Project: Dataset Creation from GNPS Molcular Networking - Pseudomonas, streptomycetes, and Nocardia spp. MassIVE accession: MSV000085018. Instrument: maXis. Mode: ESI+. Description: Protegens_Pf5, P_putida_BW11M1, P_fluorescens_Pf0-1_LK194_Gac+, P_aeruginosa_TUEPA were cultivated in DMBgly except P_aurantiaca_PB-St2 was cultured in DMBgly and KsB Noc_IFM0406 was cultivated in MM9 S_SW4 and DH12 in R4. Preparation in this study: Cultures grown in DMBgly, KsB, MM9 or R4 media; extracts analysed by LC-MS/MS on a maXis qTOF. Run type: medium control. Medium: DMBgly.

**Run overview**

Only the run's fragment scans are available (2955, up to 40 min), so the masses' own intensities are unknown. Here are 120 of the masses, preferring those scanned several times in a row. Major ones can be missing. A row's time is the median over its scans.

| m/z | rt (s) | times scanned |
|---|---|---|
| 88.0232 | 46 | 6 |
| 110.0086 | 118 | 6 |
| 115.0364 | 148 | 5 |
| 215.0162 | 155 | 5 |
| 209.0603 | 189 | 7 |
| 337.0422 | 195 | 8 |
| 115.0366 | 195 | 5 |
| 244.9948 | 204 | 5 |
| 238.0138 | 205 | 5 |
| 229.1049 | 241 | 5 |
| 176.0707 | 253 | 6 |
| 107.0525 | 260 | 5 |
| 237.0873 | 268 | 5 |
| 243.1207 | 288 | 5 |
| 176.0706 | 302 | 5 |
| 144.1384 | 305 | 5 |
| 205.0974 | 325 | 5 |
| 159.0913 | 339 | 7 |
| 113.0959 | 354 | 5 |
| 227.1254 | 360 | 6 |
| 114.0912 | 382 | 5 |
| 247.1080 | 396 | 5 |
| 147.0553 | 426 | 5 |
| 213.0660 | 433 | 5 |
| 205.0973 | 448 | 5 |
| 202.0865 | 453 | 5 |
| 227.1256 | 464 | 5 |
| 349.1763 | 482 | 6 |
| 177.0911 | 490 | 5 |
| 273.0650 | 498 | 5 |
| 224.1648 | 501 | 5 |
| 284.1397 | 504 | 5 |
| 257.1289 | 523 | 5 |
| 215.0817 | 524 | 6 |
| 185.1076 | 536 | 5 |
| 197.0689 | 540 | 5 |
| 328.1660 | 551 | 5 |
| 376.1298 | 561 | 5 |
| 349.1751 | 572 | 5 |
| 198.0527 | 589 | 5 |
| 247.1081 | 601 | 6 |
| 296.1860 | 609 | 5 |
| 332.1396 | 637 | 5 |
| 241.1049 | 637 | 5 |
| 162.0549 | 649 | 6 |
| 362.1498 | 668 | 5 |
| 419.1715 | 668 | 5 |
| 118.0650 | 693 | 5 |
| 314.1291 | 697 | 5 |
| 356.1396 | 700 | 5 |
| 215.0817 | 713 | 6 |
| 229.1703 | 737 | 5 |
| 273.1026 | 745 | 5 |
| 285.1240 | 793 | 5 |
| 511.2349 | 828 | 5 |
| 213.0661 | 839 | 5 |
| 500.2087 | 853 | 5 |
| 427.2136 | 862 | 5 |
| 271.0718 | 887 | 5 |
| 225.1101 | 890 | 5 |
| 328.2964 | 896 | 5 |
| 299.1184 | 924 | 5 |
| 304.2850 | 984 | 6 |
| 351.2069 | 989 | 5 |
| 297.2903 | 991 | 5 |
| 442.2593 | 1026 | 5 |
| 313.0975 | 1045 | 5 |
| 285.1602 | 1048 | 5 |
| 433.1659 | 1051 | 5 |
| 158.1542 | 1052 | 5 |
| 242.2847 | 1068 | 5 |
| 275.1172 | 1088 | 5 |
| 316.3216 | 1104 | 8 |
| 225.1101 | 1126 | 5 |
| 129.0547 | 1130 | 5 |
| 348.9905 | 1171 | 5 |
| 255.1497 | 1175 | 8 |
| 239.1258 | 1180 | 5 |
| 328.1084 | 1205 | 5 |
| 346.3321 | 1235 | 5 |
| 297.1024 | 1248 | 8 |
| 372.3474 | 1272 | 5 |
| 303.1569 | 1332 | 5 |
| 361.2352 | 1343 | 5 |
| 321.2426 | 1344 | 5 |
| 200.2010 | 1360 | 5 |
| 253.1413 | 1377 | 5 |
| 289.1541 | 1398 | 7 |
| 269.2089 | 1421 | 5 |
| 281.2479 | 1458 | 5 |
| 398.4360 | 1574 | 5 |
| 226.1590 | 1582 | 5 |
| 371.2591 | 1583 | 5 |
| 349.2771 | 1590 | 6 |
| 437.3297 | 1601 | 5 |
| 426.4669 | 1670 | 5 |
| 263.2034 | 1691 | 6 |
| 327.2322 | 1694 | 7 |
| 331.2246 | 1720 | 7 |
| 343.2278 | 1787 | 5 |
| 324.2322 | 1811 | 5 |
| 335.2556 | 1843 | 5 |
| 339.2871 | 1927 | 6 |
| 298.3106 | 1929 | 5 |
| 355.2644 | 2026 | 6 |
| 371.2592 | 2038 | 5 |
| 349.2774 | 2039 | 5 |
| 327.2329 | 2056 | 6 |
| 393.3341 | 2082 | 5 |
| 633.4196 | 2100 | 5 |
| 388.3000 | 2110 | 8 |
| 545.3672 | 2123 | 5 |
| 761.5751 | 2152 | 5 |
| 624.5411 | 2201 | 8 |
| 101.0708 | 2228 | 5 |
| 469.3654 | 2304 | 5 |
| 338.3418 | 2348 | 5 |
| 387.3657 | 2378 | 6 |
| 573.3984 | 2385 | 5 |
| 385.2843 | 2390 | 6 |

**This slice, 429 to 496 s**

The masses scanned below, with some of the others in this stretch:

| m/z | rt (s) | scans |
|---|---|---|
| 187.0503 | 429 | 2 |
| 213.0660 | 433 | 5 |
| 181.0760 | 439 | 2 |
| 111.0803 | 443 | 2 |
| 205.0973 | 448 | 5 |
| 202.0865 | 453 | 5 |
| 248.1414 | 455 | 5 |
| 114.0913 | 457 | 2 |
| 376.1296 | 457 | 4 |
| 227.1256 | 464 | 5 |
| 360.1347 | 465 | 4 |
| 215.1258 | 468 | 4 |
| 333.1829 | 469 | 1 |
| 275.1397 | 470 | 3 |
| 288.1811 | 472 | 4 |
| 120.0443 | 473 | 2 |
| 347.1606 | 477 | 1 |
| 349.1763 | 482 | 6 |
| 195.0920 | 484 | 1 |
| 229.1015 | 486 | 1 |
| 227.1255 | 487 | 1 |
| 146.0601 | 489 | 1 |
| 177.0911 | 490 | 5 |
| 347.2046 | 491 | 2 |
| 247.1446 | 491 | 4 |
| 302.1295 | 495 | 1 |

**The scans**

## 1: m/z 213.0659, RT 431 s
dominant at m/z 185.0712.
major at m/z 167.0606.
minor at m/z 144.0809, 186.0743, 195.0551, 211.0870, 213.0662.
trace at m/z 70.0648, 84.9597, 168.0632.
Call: Ion C12H9N2O2+, likely [M+H]+ of C12H8N2O2; structure open.
Assigned peaks:
- m/z 213.0662 precursor
- m/z 195.0551 C12H7N2O+
- m/z 185.0712 C11H9N2O+
- m/z 167.0606 C11H7N2+
Structure candidates for C12H8N2O2 [M+H]+, most likely first:
- 9H-pyrido[3,4-b]indole-3-carboxylic acid, O=C(O)c1cc2c(cn1)[nH]c1ccccc12, p=0.13
- something else, p=0.87

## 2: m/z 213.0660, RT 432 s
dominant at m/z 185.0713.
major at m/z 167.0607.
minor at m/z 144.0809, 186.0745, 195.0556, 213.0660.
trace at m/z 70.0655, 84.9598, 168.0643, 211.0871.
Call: Ion C12H9N2O2+, likely [M+H]+ of C12H8N2O2; structure open.
Assigned peaks:
- m/z 213.0660 precursor
- m/z 195.0556 C12H7N2O+
- m/z 185.0713 C11H9N2O+
- m/z 167.0607 C11H7N2+
Structure candidates for C12H8N2O2 [M+H]+, most likely first:
- 9H-pyrido[3,4-b]indole-3-carboxylic acid, O=C(O)c1cc2c(cn1)[nH]c1ccccc12, p=0.13
- something else, p=0.87

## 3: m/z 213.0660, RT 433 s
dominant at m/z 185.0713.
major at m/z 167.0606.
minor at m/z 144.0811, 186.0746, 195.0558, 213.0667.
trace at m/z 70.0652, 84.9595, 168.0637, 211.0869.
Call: Ion C12H9N2O2+, likely [M+H]+ of C12H8N2O2; structure open.
Assigned peaks:
- m/z 213.0667 precursor
- m/z 195.0558 C12H7N2O+
- m/z 185.0713 C11H9N2O+
- m/z 167.0606 C11H7N2+
Structure candidates for C12H8N2O2 [M+H]+, most likely first:
- 9H-pyrido[3,4-b]indole-3-carboxylic acid, O=C(O)c1cc2c(cn1)[nH]c1ccccc12, p=0.13
- something else, p=0.87

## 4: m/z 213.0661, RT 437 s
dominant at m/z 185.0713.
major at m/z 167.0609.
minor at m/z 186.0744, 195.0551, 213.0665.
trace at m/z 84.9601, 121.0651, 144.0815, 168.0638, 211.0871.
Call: Ion C12H9N2O2+, likely [M+H]+ of C12H8N2O2; structure open.
Assigned peaks:
- m/z 213.0665 precursor
- m/z 195.0551 C12H7N2O+
- m/z 185.0713 C11H9N2O+
- m/z 167.0609 C11H7N2+
Structure candidates for C12H8N2O2 [M+H]+, most likely first:
- 9H-pyrido[3,4-b]indole-3-carboxylic acid, O=C(O)c1cc2c(cn1)[nH]c1ccccc12, p=0.13
- something else, p=0.87

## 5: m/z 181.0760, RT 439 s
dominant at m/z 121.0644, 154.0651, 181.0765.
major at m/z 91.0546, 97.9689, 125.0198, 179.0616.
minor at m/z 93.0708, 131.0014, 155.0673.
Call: Best ion formula, uncertain: C12H9N2+.

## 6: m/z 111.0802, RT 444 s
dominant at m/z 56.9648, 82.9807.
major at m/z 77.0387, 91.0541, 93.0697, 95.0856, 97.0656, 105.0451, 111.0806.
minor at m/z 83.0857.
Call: Ion C7H11O+, likely [M+H]+ of C7H10O; structure open.

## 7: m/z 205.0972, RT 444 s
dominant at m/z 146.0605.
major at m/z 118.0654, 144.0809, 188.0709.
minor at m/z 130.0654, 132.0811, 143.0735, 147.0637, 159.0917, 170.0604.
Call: Putatively Tryptophan (C11H12N2O2, [M+H]+): NC(Cc1c[nH]c2ccccc12)C(=O)O.
Assigned peaks:
- m/z 188.0709 C11H10NO2+
- m/z 170.0604 C11H8NO+
- m/z 159.0917 C10H11N2+ tryptophan immonium
- m/z 146.0605 C9H8NO+
- m/z 144.0809 C10H10N+
- m/z 132.0811 C9H10N+ (*Cc1c[nH]c2ccccc12)
- m/z 130.0654 C9H8N+ indolylmethyl (quinolinium)
- m/z 118.0654 C8H8N+ (*c1c[nH]c2ccccc12)

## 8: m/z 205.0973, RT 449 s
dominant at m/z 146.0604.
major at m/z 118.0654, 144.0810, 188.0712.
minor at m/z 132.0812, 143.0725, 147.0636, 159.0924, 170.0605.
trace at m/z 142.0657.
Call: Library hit: Tryptophan; C11H12N2O2; [M+H]+; c12ccccc1[nH]cc2CC(N)C(=O)O. (Organoheterocyclic compounds / Indoles and derivatives).
Assigned peaks:
- m/z 188.0712 C11H10NO2+
- m/z 170.0605 C11H8NO+
- m/z 159.0924 C10H11N2+ tryptophan immonium
- m/z 146.0604 C9H8NO+
- m/z 144.0810 C10H10N+
- m/z 142.0657 C10H8N+
- m/z 132.0812 C9H10N+ (*Cc1c[nH]c2ccccc12)
- m/z 118.0654 C8H8N+ (*c1c[nH]c2ccccc12)

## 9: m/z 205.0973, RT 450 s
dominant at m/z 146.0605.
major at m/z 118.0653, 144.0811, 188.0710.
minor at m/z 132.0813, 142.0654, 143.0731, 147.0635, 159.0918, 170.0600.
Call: Putatively Tryptophan (C11H12N2O2, [M+H]+): NC(Cc1c[nH]c2ccccc12)C(=O)O.
Assigned peaks:
- m/z 188.0710 C11H10NO2+
- m/z 170.0600 C11H8NO+
- m/z 159.0918 C10H11N2+ tryptophan immonium
- m/z 146.0605 C9H8NO+
- m/z 144.0811 C10H10N+
- m/z 142.0654 C10H8N+
- m/z 132.0813 C9H10N+ (*Cc1c[nH]c2ccccc12)
- m/z 118.0653 C8H8N+ (*c1c[nH]c2ccccc12)

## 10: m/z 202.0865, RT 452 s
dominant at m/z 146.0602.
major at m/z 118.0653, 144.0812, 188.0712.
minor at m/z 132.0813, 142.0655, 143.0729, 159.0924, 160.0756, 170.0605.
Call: Best ion formula, uncertain: C12H12NO2+.
Assigned peaks:
- m/z 188.0712 C11H10NO2+
- m/z 170.0605 C11H8NO+
- m/z 160.0756 C10H10NO+
- m/z 146.0602 C9H8NO+
- m/z 144.0812 C10H10N+
- m/z 142.0655 C10H8N+
- m/z 132.0813 C9H10N+
- m/z 118.0653 C8H8N+

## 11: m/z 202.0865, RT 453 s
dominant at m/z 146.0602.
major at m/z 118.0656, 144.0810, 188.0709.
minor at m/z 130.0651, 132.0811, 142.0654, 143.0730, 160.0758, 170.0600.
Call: Level 3: related to the [M+H-H2O]+ ion of Indolelactic acid, O=C(O)C(O)Cc1c[nH]c2ccccc12, with +CH2 (+14.0157 Da). That gives C12H12NO2+. The formula is firmer than the structure.
Assigned peaks:
- m/z 188.0709 C11H10NO2+
- m/z 170.0600 C11H8NO+
- m/z 160.0758 C10H10NO+
- m/z 146.0602 C9H8NO+
- m/z 144.0810 C10H10N+
- m/z 142.0654 C10H8N+
- m/z 132.0811 C9H10N+
- m/z 130.0651 C9H8N+
- m/z 118.0656 C8H8N+

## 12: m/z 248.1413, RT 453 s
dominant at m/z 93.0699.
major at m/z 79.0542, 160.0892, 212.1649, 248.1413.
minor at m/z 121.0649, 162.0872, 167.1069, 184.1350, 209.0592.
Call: Neutral losses: HCl to 212.1649. Small ions: 121.0649 C8H9O+, 93.0699 C7H9+, 79.0542 C6H7+.

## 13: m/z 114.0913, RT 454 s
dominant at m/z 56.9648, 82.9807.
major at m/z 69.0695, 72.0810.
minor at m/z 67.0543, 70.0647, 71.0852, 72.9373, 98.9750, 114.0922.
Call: Ion C6H12NO+, likely [M+H]+ of C6H11NO; structure open. Some main peaks are unassigned, so the spectrum may be mixed.

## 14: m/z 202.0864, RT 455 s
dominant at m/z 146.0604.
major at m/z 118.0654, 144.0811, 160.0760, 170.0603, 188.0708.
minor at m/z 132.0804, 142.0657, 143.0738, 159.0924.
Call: Best ion formula, uncertain: C12H12NO2+.
Assigned peaks:
- m/z 188.0708 C11H10NO2+
- m/z 170.0603 C11H8NO+
- m/z 160.0760 C10H10NO+
- m/z 146.0604 C9H8NO+
- m/z 144.0811 C10H10N+
- m/z 143.0738 C10H9N+•
- m/z 142.0657 C10H8N+
- m/z 132.0804 C9H10N+
- m/z 118.0654 C8H8N+

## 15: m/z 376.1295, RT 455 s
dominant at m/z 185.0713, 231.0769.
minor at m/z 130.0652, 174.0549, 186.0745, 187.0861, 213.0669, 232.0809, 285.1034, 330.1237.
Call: Ion C21H18N3O4+, likely [M+H]+ of C21H17N3O4; structure open.
Assigned peaks:
- m/z 330.1237 C20H16N3O2+
- m/z 285.1034 C19H13N2O+
- m/z 231.0769 C12H11N2O3+
- m/z 213.0669 C12H9N2O2+
- m/z 187.0861 C11H11N2O+
- m/z 185.0713 C11H9N2O+
- m/z 174.0549 C10H8NO2+
- m/z 130.0652 C9H8N+

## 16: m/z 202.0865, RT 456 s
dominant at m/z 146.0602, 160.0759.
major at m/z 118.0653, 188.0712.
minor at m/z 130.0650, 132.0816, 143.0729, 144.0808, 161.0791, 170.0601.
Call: Best ion formula, uncertain: C12H12NO2+.
Assigned peaks:
- m/z 188.0712 C11H10NO2+
- m/z 170.0601 C11H8NO+
- m/z 160.0759 C10H10NO+
- m/z 146.0602 C9H8NO+
- m/z 144.0808 C10H10N+
- m/z 143.0729 C10H9N+•
- m/z 132.0816 C9H10N+
- m/z 130.0650 C9H8N+
- m/z 118.0653 C8H8N+

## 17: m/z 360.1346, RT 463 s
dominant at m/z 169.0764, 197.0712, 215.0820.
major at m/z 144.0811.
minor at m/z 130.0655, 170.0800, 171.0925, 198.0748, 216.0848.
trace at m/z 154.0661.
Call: Ranked ion formulas (unconfirmed): C16H21F3N3OS+ 0.21. Small ions: 171.0925 C11H11N2+, 144.0811 C10H10N+, 130.0655 C9H8N+.

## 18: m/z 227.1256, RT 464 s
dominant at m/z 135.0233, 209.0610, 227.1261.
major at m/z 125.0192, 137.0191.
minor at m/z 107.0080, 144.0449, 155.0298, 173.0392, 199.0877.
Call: Unknown.

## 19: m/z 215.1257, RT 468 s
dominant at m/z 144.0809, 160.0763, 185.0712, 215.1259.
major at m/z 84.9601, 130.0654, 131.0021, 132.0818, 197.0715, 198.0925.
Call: No annotation.

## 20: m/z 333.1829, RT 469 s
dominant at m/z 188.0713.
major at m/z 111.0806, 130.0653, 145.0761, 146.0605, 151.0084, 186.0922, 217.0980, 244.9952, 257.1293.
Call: Small ions: 145.0761 C9H9N2+, 130.0653 C9H8N+, 111.0806 C7H11O+. Possible markers: 130.0653 (indole methylene).

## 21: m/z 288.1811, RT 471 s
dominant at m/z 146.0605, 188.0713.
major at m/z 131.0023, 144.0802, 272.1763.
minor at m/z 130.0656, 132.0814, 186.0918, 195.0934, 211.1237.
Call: No annotation.

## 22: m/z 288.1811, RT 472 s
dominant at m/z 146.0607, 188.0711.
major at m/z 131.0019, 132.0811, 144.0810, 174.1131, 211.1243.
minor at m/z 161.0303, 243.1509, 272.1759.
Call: Small ions: 174.1131 C8H16NO3+.

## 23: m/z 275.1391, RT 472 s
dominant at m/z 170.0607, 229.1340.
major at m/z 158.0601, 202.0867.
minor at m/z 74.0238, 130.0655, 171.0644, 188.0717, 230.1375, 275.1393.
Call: Ion C15H19N2O3+, likely [M+H]+ of C15H18N2O3; structure open.
Assigned peaks:
- m/z 275.1393 precursor
- m/z 229.1340 C14H17N2O+
- m/z 202.0867 C12H12NO2+
- m/z 188.0717 C11H10NO2+
- m/z 170.0607 C11H8NO+
- m/z 158.0601 C10H8NO+
- m/z 130.0655 C9H8N+
- m/z 74.0238 C2H4NO2+

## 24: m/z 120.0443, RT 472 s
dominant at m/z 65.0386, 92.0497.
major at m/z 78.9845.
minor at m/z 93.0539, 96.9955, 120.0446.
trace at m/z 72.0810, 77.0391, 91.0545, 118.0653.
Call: Ion C7H6NO+, likely [M+H-H2O]+ of C7H7NO2; structure open. This scan alone may not settle the call.
Assigned peaks:
- m/z 120.0446 precursor
- m/z 92.0497 C6H6N+
- m/z 77.0391 C6H5+
- m/z 65.0386 C5H5+
Structure candidates for C7H7NO2 [M+H-H2O]+, most likely first:
- 2-Aminobenzoic acid, Nc1ccccc1C(=O)O, p=0.44
- 2-Pyridylacetic acid, O=C(O)Cc1ccccn1, p=0.04
- something else, p=0.52

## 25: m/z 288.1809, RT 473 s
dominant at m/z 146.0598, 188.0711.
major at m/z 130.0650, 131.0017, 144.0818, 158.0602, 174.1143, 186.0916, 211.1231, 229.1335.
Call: Small ions: 144.0818 C10H10N+.

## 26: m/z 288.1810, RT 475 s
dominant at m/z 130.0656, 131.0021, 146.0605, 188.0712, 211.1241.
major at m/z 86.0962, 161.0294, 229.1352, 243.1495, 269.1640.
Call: Small ions: 86.0962 C5H12N+. Possible markers: 86.0962 (leucine or isoleucine immonium).

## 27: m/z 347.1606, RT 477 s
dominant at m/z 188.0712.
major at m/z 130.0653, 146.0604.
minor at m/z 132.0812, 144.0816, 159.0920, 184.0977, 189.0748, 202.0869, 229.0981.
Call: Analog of Trp-C5:0 (CCCCC(=O)NC(Cc1c[nH]c2ccccc12)C(=O)O); mass difference +58.0055, +C2H2O2. That gives C18H22N2O5 ([M+H]+). Treat the relationship as a lead only.
Assigned peaks:
- m/z 202.0869 C12H12NO2+
- m/z 188.0712 C11H10NO2+
- m/z 159.0920 C10H11N2+
- m/z 146.0604 C9H8NO+
- m/z 144.0816 C10H10N+
- m/z 132.0812 C9H10N+
- m/z 130.0653 C9H8N+

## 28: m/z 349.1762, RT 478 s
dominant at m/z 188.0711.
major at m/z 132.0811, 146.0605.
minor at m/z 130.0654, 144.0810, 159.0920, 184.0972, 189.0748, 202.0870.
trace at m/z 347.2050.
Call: Ion C18H25N2O5+, likely [M+H]+ of C18H24N2O5; structure open. Class: Carboxylic acids and derivatives.
Assigned peaks:
- m/z 202.0870 C12H12NO2+
- m/z 188.0711 C11H10NO2+
- m/z 184.0972 C9H14NO3+
- m/z 159.0920 C10H11N2+
- m/z 146.0605 C9H8NO+
- m/z 144.0810 C10H10N+
- m/z 132.0811 C9H10N+
- m/z 130.0654 C9H8N+

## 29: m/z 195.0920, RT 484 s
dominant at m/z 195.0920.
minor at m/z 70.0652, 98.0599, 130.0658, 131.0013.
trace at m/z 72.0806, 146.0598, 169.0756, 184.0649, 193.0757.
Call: Best ion formula, uncertain: C13H11N2+. This scan alone may not settle the call.

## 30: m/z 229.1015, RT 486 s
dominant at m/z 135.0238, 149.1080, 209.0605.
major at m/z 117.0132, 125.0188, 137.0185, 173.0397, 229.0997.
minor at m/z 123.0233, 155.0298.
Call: Neutral losses: C4H8 to 173.0397. Small ions: 149.1080 C9H13N2+.

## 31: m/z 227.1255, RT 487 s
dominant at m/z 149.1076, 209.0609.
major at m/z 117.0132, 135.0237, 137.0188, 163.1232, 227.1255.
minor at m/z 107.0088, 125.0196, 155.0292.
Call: Small ions: 163.1232 C10H15N2+, 149.1076 C9H13N2+.

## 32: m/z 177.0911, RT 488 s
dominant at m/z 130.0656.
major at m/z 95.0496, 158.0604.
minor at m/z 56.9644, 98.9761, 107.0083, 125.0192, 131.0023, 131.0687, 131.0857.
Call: Ion formula C11H13O2+; adduct and structure open. This scan alone may not settle the call. Some main peaks are unassigned, so the spectrum may be mixed.

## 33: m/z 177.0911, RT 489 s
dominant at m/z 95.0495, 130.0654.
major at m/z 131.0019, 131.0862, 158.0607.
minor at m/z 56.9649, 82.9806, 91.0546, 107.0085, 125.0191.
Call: Ion formula C11H13O2+; adduct and structure open. This scan alone may not settle the call. Some main peaks are unassigned, so the spectrum may be mixed.

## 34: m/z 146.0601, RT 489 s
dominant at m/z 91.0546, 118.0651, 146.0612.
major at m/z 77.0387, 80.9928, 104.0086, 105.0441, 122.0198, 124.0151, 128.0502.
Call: Ion formula C9H8NO+; adduct and structure open.

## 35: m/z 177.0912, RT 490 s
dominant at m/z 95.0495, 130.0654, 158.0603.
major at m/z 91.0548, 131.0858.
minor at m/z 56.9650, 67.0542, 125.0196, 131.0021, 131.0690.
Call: Ion C11H13O2+, likely [M+H]+ of C11H12O2; structure open. Some main peaks are unassigned, so the spectrum may be mixed.

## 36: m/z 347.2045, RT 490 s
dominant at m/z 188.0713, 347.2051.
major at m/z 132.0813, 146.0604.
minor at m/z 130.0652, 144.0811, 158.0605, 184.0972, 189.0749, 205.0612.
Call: Probably not a sample metabolite as such: calcium adduct ion, CaC15H35N2O2S+.

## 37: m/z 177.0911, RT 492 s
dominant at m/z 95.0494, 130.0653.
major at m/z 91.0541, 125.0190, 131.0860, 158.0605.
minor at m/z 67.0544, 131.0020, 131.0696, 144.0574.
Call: Ion C11H13O2+, likely [M+H]+ of C11H12O2; structure open.
Assigned peaks:
- m/z 144.0574 C10H8O+•
- m/z 131.0860 C10H11+
- m/z 95.0494 C6H7O+
- m/z 91.0541 C7H7+
- m/z 67.0544 C5H7+

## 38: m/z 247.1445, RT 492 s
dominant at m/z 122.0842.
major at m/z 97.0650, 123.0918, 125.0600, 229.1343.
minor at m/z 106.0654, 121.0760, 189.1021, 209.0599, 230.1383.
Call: Best ion formula, uncertain: C14H19N2O2+.
Assigned peaks:
- m/z 229.1343 C14H17N2O+
- m/z 189.1021 C11H13N2O+
- m/z 125.0600 C7H9O2+
- m/z 123.0918 C7H11N2+
- m/z 122.0842 C7H10N2+•
- m/z 121.0760 C7H9N2+
- m/z 106.0654 C7H8N+
- m/z 97.0650 C6H9O+

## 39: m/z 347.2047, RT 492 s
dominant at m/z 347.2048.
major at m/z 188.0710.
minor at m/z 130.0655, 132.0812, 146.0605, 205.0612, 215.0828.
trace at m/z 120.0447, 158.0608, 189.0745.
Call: Probably not a sample metabolite as such: calcium adduct ion, CaC15H35N2O2S+.

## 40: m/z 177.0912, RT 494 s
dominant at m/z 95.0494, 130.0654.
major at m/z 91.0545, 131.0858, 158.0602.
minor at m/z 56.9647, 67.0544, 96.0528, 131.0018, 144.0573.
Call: Ion C11H13O2+, likely [M+H]+ of C11H12O2; structure open.
Assigned peaks:
- m/z 144.0573 C10H8O+•
- m/z 131.0858 C10H11+
- m/z 95.0494 C6H7O+
- m/z 91.0545 C7H7+
- m/z 67.0544 C5H7+

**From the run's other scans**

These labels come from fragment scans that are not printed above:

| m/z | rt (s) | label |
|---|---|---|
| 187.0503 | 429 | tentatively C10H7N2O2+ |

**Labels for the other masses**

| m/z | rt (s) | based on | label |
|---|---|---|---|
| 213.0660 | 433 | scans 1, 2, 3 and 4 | probably C12H8N2O2 [M+H]+ |
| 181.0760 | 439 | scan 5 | tentatively C12H9N2+ |
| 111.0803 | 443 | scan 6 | probably C7H10O [M+H]+ |
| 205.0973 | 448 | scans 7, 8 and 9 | putatively Tryptophan, C11H12N2O2 [M+H]+ |
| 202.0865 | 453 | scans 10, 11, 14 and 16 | tentatively C12H12NO2+ |
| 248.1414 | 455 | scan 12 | unknown |
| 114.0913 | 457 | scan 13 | probably C6H11NO [M+H]+ (the spectrum may be mixed) |
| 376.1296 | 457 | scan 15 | probably C21H17N3O4 [M+H]+ |
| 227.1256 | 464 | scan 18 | unknown |
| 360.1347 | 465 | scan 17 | unknown |
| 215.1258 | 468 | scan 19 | unknown |
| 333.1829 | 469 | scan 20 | unknown |
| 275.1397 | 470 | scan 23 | probably C15H18N2O3 [M+H]+ |
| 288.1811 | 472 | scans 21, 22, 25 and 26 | unknown |
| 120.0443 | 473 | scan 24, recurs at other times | probably C7H7NO2 [M+H-H2O]+ (perhaps background, or a peak's tail) |
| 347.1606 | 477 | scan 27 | probably C18H22N2O5 [M+H]+ |
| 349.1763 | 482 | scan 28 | probably C18H24N2O5 [M+H]+ |
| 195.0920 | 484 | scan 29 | tentatively C13H11N2+ |
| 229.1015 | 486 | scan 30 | unknown |
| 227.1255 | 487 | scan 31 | unknown |
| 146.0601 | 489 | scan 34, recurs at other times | probably C9H8NO+ (perhaps background, or a peak's tail) |
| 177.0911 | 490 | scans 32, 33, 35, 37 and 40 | probably C11H12O2 [M+H]+ (the spectrum may be mixed) |
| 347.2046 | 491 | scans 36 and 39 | probably a calcium adduct ion |
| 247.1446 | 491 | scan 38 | tentatively C14H19N2O2+ |
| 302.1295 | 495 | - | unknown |